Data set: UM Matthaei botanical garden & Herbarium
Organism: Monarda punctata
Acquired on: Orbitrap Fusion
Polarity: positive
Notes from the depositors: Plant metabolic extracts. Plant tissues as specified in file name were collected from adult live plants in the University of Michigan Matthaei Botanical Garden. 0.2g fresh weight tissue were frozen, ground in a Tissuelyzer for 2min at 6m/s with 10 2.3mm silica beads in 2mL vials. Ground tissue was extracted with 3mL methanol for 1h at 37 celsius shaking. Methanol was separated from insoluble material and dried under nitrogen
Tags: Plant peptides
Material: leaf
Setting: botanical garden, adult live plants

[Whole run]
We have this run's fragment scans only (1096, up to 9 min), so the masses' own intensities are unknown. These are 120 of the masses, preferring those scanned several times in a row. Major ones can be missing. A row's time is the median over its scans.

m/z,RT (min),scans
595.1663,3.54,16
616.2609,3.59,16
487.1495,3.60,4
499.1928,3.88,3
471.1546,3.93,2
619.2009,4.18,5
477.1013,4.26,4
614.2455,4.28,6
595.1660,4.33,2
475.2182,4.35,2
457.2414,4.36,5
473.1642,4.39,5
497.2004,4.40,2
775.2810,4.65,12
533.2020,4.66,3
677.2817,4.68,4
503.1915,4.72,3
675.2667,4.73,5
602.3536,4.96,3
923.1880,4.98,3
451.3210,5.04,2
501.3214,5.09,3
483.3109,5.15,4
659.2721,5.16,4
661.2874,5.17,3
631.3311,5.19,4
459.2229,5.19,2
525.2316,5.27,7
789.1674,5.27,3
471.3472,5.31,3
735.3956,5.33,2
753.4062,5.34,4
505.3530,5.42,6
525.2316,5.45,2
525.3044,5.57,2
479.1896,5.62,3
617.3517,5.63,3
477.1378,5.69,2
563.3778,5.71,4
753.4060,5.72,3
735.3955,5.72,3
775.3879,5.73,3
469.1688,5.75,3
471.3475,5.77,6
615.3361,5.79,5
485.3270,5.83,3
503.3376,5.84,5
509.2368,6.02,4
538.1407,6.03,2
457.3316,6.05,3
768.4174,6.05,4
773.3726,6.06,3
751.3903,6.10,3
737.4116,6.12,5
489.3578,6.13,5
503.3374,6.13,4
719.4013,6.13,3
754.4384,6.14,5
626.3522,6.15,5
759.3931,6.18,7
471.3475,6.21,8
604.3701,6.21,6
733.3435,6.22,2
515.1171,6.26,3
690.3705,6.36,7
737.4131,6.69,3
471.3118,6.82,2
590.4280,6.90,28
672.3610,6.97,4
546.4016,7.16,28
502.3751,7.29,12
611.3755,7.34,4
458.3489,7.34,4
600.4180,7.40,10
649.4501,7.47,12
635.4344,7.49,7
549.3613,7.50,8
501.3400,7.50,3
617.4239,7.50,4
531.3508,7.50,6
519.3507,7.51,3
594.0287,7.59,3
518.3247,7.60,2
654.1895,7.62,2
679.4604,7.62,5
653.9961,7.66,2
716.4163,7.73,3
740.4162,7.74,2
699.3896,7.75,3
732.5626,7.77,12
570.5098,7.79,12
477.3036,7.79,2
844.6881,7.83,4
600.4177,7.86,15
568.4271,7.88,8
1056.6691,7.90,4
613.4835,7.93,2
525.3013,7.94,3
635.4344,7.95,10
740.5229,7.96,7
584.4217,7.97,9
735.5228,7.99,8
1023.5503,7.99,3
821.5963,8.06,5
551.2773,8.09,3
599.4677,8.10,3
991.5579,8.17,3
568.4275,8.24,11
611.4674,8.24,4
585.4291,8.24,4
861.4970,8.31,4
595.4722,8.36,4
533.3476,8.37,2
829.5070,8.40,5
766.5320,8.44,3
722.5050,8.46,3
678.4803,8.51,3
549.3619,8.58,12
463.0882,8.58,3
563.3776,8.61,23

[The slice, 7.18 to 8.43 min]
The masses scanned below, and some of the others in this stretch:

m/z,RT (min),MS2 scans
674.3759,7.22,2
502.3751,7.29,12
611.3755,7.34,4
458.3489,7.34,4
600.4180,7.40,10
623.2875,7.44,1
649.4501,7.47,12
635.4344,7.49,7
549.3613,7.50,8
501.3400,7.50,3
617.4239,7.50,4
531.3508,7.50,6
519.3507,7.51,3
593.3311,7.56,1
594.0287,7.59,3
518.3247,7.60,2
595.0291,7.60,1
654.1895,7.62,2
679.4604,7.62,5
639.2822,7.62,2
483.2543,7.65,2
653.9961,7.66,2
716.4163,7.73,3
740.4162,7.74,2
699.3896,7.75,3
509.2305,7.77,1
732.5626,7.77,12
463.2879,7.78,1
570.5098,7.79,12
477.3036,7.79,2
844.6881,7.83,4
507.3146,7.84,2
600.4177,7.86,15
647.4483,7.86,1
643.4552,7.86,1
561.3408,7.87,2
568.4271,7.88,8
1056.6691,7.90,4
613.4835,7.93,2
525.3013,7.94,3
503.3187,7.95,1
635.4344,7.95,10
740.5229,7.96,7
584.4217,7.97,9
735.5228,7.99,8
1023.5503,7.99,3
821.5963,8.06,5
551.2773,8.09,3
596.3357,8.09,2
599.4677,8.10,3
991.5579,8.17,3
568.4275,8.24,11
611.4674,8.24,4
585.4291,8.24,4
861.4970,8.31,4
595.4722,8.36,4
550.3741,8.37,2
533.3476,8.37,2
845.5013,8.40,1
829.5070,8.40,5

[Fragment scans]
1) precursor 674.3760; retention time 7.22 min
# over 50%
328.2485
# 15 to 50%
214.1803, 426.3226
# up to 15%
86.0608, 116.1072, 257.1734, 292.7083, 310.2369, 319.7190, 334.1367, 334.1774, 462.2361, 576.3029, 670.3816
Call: Fragments with one fitting formula: 116.1072 C6H14NO+, 86.0608 C4H8NO+. Formula candidates: C33H56NO13+ 0.42.

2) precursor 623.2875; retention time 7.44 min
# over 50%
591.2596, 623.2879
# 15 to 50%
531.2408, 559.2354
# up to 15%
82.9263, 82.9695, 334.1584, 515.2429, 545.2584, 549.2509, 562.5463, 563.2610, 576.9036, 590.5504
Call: Best ion formula, uncertain: C36H39N4O6+. (p = 0.82). Class: Tetrapyrroles and derivatives.
Candidates for C36H38N4O6 [M+H]+, with the chance of each:
- 26% C=Cc1c2[nH]c(c1C)C=C1NC(=C3c4[nH]c(c(C)c4C(=O)C3C(=O)OC)C=c3[nH]c(c(C=O)c3CC)=C2)C(CCC(=O)OC)C1C
- 15% COC(=O)CCC1=C(C)C2=NC1=CC1=NC(=CC3=NC(=Cc4[nH]c(c(=C(C)O)c4C)=C2)C(C(C)=O)=C3C)C(C)=C1CCC(=O)OC
- 9% C=Cc1c2[nH]c(c1C)C=C1NC(C3=C(C(=O)OC)C(=O)c4c3[nH]c(c4C)C=c3[nH]c(c(C=O)c3CC)=C2)C(CCC(=O)OC)C1C
- 50% something else
Peak assignments:
- 334.1584 = C25H20N+
- 515.2429 = C32H35O6+
- 531.2408 = C33H31N4O3+
- 549.2509 = C33H33N4O4+
- 559.2354 = C34H31N4O4+
- 591.2596 = C35H35N4O5+
- 623.2879 = C36H39N4O6+ (precursor)

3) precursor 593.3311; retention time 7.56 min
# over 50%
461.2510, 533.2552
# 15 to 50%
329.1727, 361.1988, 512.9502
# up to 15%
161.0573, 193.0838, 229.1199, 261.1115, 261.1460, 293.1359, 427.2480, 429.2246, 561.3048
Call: Ion C30H50NaO10+, likely [M+Na]+ of C30H50O10; structure open. Another ion of the same compound would help confirm this. (p = 0.88).
Peak assignments:
- 161.0573 = C8H10NaO2+
- 193.0838 = C9H14NaO3+
- 229.1199 = C13H18NaO2+
- 261.1460 = C14H22NaO3+
- 293.1359 = C14H22NaO5+
- 329.1727 = C18H26NaO4+
- 361.1988 = C19H30NaO5+
- 427.2480 = C24H36NaO5+
- 429.2246 = C23H34NaO6+
- 461.2510 = C24H38NaO7+
- 561.3048 = C29H46NaO9+

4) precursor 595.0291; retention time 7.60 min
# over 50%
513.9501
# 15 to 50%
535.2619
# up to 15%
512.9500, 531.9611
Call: Formula candidates: C15H20N2O21P+ 0.09.

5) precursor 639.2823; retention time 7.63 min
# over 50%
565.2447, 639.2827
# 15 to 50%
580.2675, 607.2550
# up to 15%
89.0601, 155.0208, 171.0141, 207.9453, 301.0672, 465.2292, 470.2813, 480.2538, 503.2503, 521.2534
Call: Best ion formula, uncertain: C36H39N4O7+. (p = 0.61).
Peak assignments:
- 155.0208 = C4H3N4O3+
- 470.2813 = C30H36N3O2+
- 480.2538 = C32H34NO3+
- 565.2447 = C33H33N4O5+
- 580.2675 = C34H36N4O5+•
- 607.2550 = C35H35N4O6+
- 639.2827 = C36H39N4O7+ (precursor)

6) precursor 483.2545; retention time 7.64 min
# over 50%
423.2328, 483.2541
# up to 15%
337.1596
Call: Mass differences fit C2H4O2 to 423.2328. Formula candidates: C32H35O4+ 0.30.

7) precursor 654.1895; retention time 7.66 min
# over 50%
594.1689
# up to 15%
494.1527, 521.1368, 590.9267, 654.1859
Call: Mass differences fit C2H4O2 to 594.1689. Formula candidates: C25H36NO19+ 0.21.

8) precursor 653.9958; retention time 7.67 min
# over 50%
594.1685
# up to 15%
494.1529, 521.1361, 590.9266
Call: Likely inorganic or metal-containing ion. A better scan would help confirm this. (p = 0.78)

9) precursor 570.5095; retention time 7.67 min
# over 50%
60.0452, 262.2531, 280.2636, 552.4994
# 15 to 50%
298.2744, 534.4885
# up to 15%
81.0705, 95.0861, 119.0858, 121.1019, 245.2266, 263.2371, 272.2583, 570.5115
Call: Ion C34H68NO5+, likely [M+H]+ of C34H67NO5; structure open. (p = 1.00).
Peak assignments:
- 60.0452 = C2H6NO+
- 81.0705 = C6H9+
- 95.0861 = C7H11+
- 119.0858 = C9H11+
- 121.1019 = C9H13+
- 245.2266 = C18H29+
- 262.2531 = C18H32N+
- 263.2371 = C18H31O+
- 272.2583 = C16H34NO2+
- 280.2636 = C18H34NO+
- 298.2744 = C18H36NO2+
- 534.4885 = C34H64NO3+
- 552.4994 = C34H66NO4+
- 570.5115 = C34H68NO5+ (precursor)

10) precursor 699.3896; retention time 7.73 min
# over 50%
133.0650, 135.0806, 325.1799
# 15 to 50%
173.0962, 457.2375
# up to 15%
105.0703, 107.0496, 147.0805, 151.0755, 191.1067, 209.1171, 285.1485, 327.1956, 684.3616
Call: Tentatively CCCCOCC(O)COc1ccc(C(C)(C)c2ccc(OCC(O)COc3ccc(C(C)(C)c4ccc(OCC5CO5)cc4)cc3)cc2)cc1 or a related isomer (C43H54O8, [M+H]+). (p = 0.52). Class: Benzene and substituted derivatives.
Candidates for C43H54O8 [M+H]+, with the chance of each:
- 40% CCCCOCC(O)COc1ccc(C(C)(C)c2ccc(OCC(O)COc3ccc(C(C)(C)c4ccc(OCC5CO5)cc4)cc3)cc2)cc1
- 12% CC(C)COCC(O)COc1ccc(C(C)(C)c2ccc(OCC(O)COc3ccc(C(C)(C)c4ccc(OCC5CO5)cc4)cc3)cc2)cc1
- 48% something else
Peak assignments:
- 105.0703 = C8H9+
- 107.0496 = C7H7O+
- 133.0650 = C9H9O+
- 135.0806 = C9H11O+
- 147.0805 = C10H11O+
- 151.0755 = C9H11O2+
- 173.0962 = C12H13O+
- 191.1067 = C12H15O2+
- 209.1171 = C12H17O3+
- 285.1485 = C18H21O3+
- 325.1799 = C21H25O3+
- 327.1956 = C21H27O3+
- 457.2375 = C30H33O4+

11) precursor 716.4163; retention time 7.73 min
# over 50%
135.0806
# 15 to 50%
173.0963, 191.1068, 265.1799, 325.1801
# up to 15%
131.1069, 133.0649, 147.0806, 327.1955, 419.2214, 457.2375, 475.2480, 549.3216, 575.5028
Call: Elutes with scan 10, and together they fit one molecule, C43H54O8, as [M+H]+ there and [M+NH4]+ here. Tentatively CCCCOCC(O)COc1ccc(C(C)(C)c2ccc(OCC(O)COc3ccc(C(C)(C)c4ccc(OCC5CO5)cc4)cc3)cc2)cc1 or a related isomer (C43H54O8, [M+NH4]+). (p = 0.51). Class: Benzene and substituted derivatives.
Candidates for C43H54O8 [M+NH4]+, with the chance of each:
- 37% CCCCOCC(O)COc1ccc(C(C)(C)c2ccc(OCC(O)COc3ccc(C(C)(C)c4ccc(OCC5CO5)cc4)cc3)cc2)cc1
- 15% CC(C)COCC(O)COc1ccc(C(C)(C)c2ccc(OCC(O)COc3ccc(C(C)(C)c4ccc(OCC5CO5)cc4)cc3)cc2)cc1
- 48% something else
Peak assignments:
- 131.1069 = C7H15O2+
- 133.0649 = C9H9O+
- 135.0806 = C9H11O+
- 147.0806 = C10H11O+
- 173.0963 = C12H13O+
- 191.1068 = C12H15O2+
- 265.1799 = C16H25O3+
- 325.1801 = C21H25O3+
- 327.1955 = C21H27O3+
- 419.2214 = C27H31O4+
- 457.2375 = C30H33O4+
- 475.2480 = C30H35O5+
- 549.3216 = C34H45O6+

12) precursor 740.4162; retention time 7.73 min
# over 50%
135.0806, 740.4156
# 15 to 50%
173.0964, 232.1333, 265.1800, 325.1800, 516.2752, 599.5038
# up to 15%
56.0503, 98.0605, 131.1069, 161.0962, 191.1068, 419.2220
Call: Best ion formula, uncertain: C45H58NO8+. (p = 0.59).
Peak assignments:
- 56.0503 = C3H6N+
- 98.0605 = C5H8NO+
- 131.1069 = C7H15O2+
- 135.0806 = C9H11O+
- 161.0962 = C11H13O+
- 173.0964 = C12H13O+
- 191.1068 = C12H15O2+
- 232.1333 = C14H18NO2+
- 265.1800 = C16H25O3+
- 325.1800 = C21H25O3+
- 419.2220 = C27H31O4+
- 516.2752 = C32H38NO5+
- 740.4156 = C45H58NO8+ (precursor)

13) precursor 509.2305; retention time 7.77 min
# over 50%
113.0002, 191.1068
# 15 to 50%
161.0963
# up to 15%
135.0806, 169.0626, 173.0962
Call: Best ion formula, uncertain: C26H38O8P+. (p = 0.57).
Peak assignments:
- 113.0002 = CH6O4P+
- 135.0806 = C9H11O+
- 161.0963 = C11H13O+
- 169.0626 = C5H14O4P+
- 173.0962 = C12H13O+
- 191.1068 = C12H15O2+

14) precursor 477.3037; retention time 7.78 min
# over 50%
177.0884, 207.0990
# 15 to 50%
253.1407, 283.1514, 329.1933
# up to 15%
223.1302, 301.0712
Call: No confident match or formula.

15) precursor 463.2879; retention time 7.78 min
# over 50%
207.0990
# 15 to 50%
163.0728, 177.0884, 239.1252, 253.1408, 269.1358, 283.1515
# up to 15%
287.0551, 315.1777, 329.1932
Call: Best ion formula, uncertain: C19H39N6O7+. (p = 0.58).
Peak assignments:
- 163.0728 = C6H7N6+
- 177.0884 = C7H9N6+
- 207.0990 = C8H11N6O+
- 239.1252 = C9H15N6O2+
- 269.1358 = C9H21N2O7+
- 283.1515 = C10H23N2O7+
- 315.1777 = C12H23N6O4+
- 329.1932 = C13H25N6O4+

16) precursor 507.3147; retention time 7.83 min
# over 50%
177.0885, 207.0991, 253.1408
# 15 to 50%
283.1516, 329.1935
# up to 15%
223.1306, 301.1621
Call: Not annotated.

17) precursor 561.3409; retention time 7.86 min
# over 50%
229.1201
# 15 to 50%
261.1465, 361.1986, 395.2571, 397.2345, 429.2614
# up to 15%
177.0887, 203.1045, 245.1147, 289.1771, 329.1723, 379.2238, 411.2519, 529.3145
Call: Best ion formula, uncertain: C30H50NaO8+. Another ion of the same compound would help confirm this. (p = 0.68).
Peak assignments:
- 177.0887 = C9H14NaO2+
- 203.1045 = C11H16NaO2+
- 229.1201 = C13H18NaO2+
- 245.1147 = C13H18NaO3+
- 261.1465 = C14H22NaO3+
- 289.1771 = C16H26NaO3+
- 329.1723 = C18H26NaO4+
- 361.1986 = C19H30NaO5+
- 395.2571 = C24H36NaO3+
- 397.2345 = C23H34NaO4+
- 411.2519 = C24H36NaO4+
- 429.2614 = C24H38NaO5+
- 529.3145 = C29H46NaO7+

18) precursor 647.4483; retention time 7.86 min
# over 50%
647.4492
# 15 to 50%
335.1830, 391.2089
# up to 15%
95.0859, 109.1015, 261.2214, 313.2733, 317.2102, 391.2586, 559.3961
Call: Ion C36H64NaO8+, likely [M+Na]+ of C36H64O8; structure open. (p = 0.76).
Peak assignments:
- 313.2733 = C19H37O3+
- 335.1830 = C17H28NaO5+
- 391.2089 = C20H32NaO6+
- 559.3961 = C32H56NaO6+
- 647.4492 = C36H64NaO8+ (precursor)

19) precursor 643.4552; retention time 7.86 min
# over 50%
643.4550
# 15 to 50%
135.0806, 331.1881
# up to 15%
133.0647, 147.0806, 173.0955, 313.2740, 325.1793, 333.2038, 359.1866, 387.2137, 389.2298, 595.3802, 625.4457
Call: Best ion formula, uncertain: C37H64NaO7+. A better scan would help confirm this. (p = 0.62).
Peak assignments:
- 133.0647 = C9H9O+
- 135.0806 = C9H11O+
- 147.0806 = C10H11O+
- 173.0955 = C12H13O+
- 313.2740 = C19H37O3+
- 331.1881 = C18H28NaO4+
- 333.2038 = C18H30NaO4+
- 387.2137 = C21H32NaO5+
- 389.2298 = C21H34NaO5+
- 625.4457 = C37H62NaO6+
- 643.4550 = C37H64NaO7+ (precursor)

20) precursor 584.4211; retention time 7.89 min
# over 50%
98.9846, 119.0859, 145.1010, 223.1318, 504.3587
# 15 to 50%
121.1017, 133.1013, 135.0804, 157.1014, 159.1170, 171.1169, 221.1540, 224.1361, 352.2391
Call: Fragments with one fitting formula: 171.1169 C13H15+, 159.1170 C12H15+, 157.1014 C12H13+, 145.1010 C11H13+, 135.0804 C9H11O+, 133.1013 C10H13+, 121.1017 C9H13+, 119.0859 C9H11+.

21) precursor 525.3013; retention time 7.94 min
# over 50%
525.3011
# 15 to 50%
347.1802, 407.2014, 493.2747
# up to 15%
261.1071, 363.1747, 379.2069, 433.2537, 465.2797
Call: Mass differences fit CH4O to 493.2747, C2H4O2 to 465.2797. Formula candidates: C35H41O4+ 0.50.

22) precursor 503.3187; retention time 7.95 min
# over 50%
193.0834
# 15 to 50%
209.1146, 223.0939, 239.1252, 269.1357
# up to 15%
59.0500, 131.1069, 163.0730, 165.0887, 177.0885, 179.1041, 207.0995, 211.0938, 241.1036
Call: Fragments with one fitting formula: 131.1069 C7H15O2+.

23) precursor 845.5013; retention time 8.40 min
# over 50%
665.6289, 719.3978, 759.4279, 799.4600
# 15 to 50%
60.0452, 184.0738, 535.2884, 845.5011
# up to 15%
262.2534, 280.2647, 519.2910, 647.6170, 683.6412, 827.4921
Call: Mass differences fit H2O to 827.4921, C2H6O to 799.4600.

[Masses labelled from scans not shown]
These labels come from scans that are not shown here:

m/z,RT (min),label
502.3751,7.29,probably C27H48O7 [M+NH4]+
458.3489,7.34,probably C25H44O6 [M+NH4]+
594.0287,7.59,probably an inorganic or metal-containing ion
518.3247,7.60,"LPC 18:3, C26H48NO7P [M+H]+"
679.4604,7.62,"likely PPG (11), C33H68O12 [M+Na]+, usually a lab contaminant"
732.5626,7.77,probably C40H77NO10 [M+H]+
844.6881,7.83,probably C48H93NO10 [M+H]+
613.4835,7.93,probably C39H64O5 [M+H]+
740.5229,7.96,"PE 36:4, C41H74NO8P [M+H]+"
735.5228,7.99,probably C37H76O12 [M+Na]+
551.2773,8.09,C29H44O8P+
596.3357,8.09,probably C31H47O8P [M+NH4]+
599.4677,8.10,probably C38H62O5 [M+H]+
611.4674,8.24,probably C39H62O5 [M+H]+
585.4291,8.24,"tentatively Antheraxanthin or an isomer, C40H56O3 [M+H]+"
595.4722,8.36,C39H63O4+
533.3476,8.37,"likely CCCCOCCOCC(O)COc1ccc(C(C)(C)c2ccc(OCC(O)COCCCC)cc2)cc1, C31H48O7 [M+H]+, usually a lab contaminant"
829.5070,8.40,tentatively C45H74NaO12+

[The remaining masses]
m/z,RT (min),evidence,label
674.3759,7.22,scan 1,unknown
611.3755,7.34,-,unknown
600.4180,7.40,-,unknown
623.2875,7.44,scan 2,tentatively C36H39N4O6+
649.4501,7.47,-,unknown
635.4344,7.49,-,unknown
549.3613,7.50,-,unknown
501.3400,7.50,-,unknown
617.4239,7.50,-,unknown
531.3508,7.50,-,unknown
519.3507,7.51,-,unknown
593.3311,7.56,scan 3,probably C30H50O10 [M+Na]+
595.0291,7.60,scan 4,unknown
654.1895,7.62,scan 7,unknown
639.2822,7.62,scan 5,tentatively C36H39N4O7+
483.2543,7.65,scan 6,unknown
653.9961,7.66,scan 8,probably an inorganic or metal-containing ion
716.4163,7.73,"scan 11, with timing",probably [M+NH4]+ of the molecule that gives 699.3896 (C43H54O8)
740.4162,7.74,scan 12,tentatively C45H58NO8+
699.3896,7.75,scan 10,"tentatively CCCCOCC(O)COc1ccc(C(C)(C)c2ccc(OCC(O)COc3ccc(C(C)(C)c4ccc(OCC5CO5)cc4)cc3)cc2)cc1 or an isomer, C43H54O8 [M+H]+"
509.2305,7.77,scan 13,tentatively C26H38O8P+
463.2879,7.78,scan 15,tentatively C19H39N6O7+
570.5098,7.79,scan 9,probably C34H67NO5 [M+H]+
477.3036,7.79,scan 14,unknown
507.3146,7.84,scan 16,unknown
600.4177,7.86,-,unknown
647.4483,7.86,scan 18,probably C36H64O8 [M+Na]+
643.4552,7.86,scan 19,tentatively C37H64NaO7+
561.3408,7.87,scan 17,tentatively C30H50NaO8+
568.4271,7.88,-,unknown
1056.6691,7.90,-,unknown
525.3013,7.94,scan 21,unknown
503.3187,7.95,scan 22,unknown
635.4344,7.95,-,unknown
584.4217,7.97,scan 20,unknown
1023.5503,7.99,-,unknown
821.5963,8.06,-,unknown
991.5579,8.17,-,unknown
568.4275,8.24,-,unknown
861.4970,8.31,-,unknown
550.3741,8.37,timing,"probably [M+NH4]+ of the molecule that gives 533.3476 (C31H48O7), usually a lab contaminant"
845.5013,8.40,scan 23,unknown

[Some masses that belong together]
- At 7.75 min, 2 masses probably come from one molecule, tentatively CCCCOCC(O)COc1ccc(C(C)(C)c2ccc(OCC(O)COc3ccc(C(C)(C)c4ccc(OCC5CO5)cc4)cc3)cc2)cc1 or an isomer (C43H54O8): 699.3896 [M+H]+ and 716.4163 [M+NH4]+.
- At 8.37 min, 2 masses probably come from one molecule, likely CCCCOCCOCC(O)COc1ccc(C(C)(C)c2ccc(OCC(O)COCCCC)cc2)cc1 (C31H48O7), usually a lab contaminant: 533.3476 [M+H]+ and 550.3741 [M+NH4]+.